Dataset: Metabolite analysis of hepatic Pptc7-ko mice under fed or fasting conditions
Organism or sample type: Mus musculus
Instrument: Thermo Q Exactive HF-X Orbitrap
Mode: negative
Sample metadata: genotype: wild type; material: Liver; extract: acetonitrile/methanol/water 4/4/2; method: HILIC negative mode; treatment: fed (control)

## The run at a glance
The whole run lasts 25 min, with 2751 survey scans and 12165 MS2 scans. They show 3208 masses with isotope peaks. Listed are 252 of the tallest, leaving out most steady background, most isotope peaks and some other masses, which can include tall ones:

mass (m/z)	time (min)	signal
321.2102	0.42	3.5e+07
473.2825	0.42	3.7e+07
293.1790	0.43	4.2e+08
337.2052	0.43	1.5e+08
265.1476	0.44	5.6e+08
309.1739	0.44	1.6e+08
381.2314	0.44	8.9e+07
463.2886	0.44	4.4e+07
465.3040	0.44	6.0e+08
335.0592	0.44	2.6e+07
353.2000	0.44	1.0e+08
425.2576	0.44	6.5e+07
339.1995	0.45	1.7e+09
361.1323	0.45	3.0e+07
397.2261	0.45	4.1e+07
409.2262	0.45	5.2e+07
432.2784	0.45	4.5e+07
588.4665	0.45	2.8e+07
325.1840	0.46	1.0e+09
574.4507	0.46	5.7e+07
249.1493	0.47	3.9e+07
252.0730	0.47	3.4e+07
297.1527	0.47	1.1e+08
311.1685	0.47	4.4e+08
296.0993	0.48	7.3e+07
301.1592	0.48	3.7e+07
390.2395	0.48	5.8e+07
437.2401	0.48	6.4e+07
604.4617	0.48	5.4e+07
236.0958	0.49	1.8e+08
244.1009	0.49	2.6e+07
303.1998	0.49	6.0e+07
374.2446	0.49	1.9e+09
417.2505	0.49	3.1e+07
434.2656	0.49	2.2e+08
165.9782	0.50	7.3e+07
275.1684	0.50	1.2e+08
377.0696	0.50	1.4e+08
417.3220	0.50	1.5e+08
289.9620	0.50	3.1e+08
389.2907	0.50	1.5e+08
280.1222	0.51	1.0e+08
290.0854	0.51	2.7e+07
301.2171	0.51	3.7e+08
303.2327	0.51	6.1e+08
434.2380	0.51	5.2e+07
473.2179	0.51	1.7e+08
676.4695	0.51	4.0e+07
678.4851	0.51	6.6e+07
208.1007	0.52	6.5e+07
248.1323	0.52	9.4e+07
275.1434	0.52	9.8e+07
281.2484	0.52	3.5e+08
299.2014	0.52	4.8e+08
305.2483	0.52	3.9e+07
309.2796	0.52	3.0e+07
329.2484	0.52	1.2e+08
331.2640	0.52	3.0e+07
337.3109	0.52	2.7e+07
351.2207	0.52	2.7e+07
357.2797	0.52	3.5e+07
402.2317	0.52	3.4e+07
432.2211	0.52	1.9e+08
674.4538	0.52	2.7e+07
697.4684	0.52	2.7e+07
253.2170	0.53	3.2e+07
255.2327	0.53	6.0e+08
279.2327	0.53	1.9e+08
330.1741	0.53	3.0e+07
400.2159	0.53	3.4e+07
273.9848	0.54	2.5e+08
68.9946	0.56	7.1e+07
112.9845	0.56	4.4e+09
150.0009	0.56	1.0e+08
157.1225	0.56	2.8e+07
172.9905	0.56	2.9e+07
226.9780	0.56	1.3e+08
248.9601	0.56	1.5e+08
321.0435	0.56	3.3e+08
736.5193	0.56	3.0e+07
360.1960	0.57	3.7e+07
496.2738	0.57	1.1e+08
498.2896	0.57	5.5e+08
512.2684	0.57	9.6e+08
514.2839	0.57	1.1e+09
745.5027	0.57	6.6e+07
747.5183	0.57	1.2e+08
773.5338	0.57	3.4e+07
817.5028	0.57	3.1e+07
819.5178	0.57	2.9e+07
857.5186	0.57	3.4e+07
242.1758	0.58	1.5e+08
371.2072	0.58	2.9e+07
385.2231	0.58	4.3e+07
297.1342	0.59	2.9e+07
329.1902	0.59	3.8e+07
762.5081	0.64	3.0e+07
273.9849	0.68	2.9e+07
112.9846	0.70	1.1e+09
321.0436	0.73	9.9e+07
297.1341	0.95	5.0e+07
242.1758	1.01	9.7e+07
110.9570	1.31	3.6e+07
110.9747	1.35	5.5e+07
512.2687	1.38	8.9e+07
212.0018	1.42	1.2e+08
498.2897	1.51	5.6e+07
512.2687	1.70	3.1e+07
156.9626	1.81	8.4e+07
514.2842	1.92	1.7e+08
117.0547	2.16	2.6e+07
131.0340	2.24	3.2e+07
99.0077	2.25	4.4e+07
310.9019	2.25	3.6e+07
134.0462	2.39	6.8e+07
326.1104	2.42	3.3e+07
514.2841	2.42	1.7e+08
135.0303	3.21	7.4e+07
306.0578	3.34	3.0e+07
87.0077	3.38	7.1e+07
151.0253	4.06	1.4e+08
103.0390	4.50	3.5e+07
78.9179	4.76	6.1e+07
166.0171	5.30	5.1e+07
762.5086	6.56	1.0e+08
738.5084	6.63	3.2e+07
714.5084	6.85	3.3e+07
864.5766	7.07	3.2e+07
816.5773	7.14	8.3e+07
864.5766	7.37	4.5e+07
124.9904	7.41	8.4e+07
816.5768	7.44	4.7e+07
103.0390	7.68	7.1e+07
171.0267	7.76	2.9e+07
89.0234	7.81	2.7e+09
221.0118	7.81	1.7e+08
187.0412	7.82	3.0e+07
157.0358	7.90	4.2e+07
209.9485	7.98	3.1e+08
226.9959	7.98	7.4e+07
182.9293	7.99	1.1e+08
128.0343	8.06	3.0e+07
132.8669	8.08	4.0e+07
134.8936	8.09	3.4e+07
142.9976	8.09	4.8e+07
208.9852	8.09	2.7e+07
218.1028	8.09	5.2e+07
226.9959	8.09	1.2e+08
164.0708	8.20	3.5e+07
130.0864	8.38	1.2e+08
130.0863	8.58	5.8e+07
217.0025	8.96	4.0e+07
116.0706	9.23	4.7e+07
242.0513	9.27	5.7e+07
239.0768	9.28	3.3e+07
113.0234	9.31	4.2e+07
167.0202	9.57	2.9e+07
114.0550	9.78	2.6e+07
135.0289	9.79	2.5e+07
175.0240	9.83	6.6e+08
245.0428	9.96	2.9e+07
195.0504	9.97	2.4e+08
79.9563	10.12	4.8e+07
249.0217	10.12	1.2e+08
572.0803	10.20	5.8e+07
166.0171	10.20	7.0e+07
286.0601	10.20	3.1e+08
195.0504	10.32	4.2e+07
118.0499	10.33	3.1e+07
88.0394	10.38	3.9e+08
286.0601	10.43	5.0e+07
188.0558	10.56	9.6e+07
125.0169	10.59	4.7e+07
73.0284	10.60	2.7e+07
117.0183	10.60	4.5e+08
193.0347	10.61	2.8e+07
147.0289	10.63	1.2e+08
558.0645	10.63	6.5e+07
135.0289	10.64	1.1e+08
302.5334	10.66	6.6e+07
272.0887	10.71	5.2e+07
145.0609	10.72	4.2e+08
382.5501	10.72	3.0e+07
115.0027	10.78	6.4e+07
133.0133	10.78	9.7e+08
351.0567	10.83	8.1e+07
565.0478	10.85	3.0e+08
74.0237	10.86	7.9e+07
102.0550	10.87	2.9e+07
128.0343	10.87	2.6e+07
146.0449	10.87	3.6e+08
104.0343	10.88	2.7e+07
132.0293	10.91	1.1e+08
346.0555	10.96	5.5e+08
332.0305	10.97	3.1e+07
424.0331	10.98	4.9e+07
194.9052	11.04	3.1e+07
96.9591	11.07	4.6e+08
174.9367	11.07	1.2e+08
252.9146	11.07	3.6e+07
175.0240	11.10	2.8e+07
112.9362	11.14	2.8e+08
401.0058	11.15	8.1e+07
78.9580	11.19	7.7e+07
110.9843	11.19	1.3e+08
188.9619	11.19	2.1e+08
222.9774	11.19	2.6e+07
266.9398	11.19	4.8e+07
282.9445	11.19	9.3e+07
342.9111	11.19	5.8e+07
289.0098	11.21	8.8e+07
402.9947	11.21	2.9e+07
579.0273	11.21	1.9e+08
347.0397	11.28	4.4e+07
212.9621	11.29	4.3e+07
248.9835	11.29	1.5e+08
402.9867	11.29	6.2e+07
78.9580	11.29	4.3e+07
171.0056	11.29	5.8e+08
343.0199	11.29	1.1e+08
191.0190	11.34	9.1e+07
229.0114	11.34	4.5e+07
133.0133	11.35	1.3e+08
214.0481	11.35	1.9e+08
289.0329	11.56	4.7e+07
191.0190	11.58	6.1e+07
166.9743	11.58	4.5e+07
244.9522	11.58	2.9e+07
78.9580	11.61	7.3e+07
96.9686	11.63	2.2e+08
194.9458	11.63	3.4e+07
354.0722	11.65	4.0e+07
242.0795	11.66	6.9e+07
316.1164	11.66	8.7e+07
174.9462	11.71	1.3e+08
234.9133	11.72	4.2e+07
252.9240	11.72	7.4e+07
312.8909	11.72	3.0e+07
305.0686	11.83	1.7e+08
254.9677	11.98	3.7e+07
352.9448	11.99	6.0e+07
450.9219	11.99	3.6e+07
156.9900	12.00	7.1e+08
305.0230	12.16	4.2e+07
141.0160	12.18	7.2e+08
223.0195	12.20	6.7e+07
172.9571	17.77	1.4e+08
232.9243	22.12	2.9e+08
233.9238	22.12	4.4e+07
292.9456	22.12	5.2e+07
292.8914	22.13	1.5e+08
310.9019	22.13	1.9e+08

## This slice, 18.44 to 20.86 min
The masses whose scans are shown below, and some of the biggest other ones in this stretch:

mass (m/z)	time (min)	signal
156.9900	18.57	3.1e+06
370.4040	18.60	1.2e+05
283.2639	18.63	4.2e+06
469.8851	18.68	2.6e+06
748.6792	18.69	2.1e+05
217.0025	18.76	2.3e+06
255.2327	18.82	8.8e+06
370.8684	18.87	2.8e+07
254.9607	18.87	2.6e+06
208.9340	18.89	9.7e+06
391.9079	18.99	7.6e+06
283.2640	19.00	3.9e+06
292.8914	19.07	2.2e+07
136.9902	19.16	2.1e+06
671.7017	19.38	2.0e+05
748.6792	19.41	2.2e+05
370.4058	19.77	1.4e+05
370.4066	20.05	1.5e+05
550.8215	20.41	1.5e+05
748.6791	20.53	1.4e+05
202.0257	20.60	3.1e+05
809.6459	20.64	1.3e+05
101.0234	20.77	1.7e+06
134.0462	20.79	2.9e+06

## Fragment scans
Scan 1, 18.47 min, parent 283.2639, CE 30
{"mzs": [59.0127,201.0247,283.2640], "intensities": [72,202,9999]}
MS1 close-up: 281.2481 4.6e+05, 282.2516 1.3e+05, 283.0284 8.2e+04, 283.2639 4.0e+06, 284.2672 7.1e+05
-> Composition C18H35O2-; not identified further.

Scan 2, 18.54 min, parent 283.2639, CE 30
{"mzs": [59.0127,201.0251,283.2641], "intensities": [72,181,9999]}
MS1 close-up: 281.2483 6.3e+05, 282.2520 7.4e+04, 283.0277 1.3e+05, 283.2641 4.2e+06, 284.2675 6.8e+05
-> Composition C18H35O2-; not identified further.

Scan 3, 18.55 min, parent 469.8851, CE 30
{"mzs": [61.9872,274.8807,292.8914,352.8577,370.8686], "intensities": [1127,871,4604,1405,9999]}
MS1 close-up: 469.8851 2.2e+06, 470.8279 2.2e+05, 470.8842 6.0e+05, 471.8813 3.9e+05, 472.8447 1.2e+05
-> Reads as inorganic or metal-containing ion. (p = 0.80)

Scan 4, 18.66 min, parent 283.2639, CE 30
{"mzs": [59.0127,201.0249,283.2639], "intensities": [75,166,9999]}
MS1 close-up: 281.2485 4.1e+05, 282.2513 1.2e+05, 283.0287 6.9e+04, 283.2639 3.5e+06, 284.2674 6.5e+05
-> Composition C18H35O2-; not identified further. This scan alone may not settle the call.

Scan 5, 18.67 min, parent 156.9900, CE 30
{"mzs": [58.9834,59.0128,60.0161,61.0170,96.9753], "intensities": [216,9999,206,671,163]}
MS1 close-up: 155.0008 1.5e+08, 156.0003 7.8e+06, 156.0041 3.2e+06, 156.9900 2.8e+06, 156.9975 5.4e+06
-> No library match. No formula scored well. Neutral losses: H3PO4 to 59.0128. The spectrum may be mixed.

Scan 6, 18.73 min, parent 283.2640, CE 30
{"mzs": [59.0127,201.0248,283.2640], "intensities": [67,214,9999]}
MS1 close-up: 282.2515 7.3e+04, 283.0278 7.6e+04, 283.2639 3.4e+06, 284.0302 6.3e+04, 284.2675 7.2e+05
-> Composition C18H35O2-; not identified further.

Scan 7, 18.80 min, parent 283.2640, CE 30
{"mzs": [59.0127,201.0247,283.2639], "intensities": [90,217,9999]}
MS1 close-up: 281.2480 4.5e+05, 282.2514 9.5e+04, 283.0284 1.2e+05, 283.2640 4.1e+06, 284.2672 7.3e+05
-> Composition C18H35O2-; not identified further.

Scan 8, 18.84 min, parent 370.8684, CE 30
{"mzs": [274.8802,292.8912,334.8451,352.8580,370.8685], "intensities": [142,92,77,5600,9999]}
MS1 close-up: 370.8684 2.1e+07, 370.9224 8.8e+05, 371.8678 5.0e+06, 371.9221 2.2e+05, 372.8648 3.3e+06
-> Reads as inorganic or metal-containing ion. (p = 0.80)

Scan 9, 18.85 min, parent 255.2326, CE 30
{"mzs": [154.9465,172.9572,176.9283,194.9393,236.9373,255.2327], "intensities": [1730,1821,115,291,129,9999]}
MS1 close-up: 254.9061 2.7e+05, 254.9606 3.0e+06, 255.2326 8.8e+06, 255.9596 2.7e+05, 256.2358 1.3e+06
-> Ion formula probably C16H31O2-.

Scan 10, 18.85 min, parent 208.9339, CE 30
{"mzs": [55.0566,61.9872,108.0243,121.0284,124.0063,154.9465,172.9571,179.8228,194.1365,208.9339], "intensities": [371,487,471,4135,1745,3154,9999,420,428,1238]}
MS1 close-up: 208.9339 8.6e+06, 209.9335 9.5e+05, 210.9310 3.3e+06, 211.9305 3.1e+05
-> Reads as metal adduct ion. (p = 0.69)

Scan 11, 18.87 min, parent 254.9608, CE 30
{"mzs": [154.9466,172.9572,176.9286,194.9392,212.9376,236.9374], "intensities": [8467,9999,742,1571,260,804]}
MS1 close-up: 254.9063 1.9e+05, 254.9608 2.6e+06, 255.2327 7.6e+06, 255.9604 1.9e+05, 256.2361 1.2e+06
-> Reads as inorganic or metal-containing ion. (p = 0.80) The spectrum may be mixed.

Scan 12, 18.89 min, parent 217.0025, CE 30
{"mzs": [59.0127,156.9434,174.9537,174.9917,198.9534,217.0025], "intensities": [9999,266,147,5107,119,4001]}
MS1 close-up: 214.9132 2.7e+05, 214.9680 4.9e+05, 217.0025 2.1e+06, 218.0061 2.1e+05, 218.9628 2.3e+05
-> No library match. Candidate ion formulas, none certain: C4H11O6P2-, score 0.13. Neutral losses: C2H2O to 174.9917.

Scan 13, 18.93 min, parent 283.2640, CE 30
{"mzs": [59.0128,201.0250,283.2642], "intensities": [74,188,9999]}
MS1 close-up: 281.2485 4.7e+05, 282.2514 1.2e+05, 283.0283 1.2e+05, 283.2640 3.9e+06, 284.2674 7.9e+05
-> Composition C18H35O2-; not identified further.

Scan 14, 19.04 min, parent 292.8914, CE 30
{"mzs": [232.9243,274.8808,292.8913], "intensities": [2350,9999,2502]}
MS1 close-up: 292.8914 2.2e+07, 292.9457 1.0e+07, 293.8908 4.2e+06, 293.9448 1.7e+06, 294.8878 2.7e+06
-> Reads as inorganic or metal-containing ion. This scan alone may not settle the call. (p = 0.78)

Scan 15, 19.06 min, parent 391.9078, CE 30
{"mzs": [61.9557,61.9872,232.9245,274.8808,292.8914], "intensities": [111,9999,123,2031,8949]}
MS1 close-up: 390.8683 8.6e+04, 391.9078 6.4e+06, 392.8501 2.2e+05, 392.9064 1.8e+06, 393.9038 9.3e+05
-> Reads as inorganic or metal-containing ion. (p = 0.80)

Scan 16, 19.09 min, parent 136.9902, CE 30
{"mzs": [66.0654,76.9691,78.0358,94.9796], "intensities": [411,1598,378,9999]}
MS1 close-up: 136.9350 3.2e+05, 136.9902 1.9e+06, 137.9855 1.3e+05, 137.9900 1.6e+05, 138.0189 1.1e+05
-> Reads as inorganic or metal-containing ion. This scan alone may not settle the call. (p = 0.68)

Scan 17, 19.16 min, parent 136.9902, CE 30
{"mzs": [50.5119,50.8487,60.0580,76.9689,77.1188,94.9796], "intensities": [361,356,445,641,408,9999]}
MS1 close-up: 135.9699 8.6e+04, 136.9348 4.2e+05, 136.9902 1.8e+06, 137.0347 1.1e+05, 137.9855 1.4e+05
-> Ion formula probably C3H5O4S-. (p = 0.53).
Fragment ions: 76.9689 CHO2S- | 94.9796 CH3O3S-

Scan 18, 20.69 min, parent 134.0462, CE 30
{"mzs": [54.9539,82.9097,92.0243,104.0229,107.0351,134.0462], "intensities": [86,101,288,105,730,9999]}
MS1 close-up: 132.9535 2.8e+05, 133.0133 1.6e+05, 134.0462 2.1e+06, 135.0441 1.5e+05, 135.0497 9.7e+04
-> Composition C5H4N5-; not identified further. (p = 1.00).
Fragment ions: 92.0243 C4H2N3- | 107.0351 C4H3N4- | 134.0462 precursor

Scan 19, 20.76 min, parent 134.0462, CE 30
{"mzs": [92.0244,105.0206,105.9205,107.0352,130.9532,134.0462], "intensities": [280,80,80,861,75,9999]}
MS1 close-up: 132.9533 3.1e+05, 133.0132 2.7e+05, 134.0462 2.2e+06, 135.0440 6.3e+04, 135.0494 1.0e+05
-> Composition C5H4N5-; not identified further. (p = 1.00).
Fragment ions: 92.0244 C4H2N3- | 105.0206 C4HN4- | 107.0352 C4H3N4- | 134.0462 precursor

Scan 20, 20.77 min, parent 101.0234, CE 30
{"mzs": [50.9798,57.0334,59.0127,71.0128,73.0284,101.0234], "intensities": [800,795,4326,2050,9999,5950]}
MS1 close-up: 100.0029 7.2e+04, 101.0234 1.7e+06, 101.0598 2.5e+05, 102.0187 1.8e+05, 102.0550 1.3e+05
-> Composition C4H5O3-; not identified further. (p = 0.91).
Fragment ions: 57.0334 C3H5O- | 59.0127 C2H3O2- | 71.0128 C3H3O2- | 73.0284 C3H5O2- | 101.0234 precursor

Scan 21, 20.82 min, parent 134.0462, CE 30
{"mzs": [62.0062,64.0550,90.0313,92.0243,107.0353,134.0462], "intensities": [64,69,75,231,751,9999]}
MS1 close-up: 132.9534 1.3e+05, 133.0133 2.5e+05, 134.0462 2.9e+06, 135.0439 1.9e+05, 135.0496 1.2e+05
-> Composition C5H4N5-; not identified further. (p = 1.00).
Fragment ions: 92.0243 C4H2N3- | 107.0353 C4H3N4- | 134.0462 precursor

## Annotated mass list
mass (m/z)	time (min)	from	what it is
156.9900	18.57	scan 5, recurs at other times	unknown (perhaps background, or a peak's tail)
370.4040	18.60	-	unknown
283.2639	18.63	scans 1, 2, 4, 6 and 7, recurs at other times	probably C18H35O2- (perhaps background, or a peak's tail)
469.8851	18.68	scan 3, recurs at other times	probably an inorganic or metal-containing ion (perhaps background, or a peak's tail)
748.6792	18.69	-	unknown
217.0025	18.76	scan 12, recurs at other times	unknown (perhaps background, or a peak's tail)
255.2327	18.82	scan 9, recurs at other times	tentatively C16H31O2- (perhaps background, or a peak's tail)
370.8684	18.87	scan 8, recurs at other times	probably an inorganic or metal-containing ion (perhaps background, or a peak's tail)
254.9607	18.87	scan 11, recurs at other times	probably an inorganic or metal-containing ion (perhaps background, or a peak's tail)
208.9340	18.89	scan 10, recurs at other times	probably a metal adduct ion (perhaps background, or a peak's tail)
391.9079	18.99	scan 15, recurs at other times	probably an inorganic or metal-containing ion (perhaps background, or a peak's tail)
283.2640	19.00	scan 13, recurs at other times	probably C18H35O2- (perhaps background, or a peak's tail)
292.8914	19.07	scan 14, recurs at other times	probably an inorganic or metal-containing ion (perhaps background, or a peak's tail)
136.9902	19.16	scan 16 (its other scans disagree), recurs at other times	probably an inorganic or metal-containing ion (perhaps background, or a peak's tail)
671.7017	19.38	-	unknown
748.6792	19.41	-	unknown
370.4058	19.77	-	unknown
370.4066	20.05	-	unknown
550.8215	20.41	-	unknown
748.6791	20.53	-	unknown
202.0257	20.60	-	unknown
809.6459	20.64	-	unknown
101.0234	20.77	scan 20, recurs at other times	C4H5O3- (perhaps background, or a peak's tail)
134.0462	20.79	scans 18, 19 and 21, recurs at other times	C5H4N5- (perhaps background, or a peak's tail)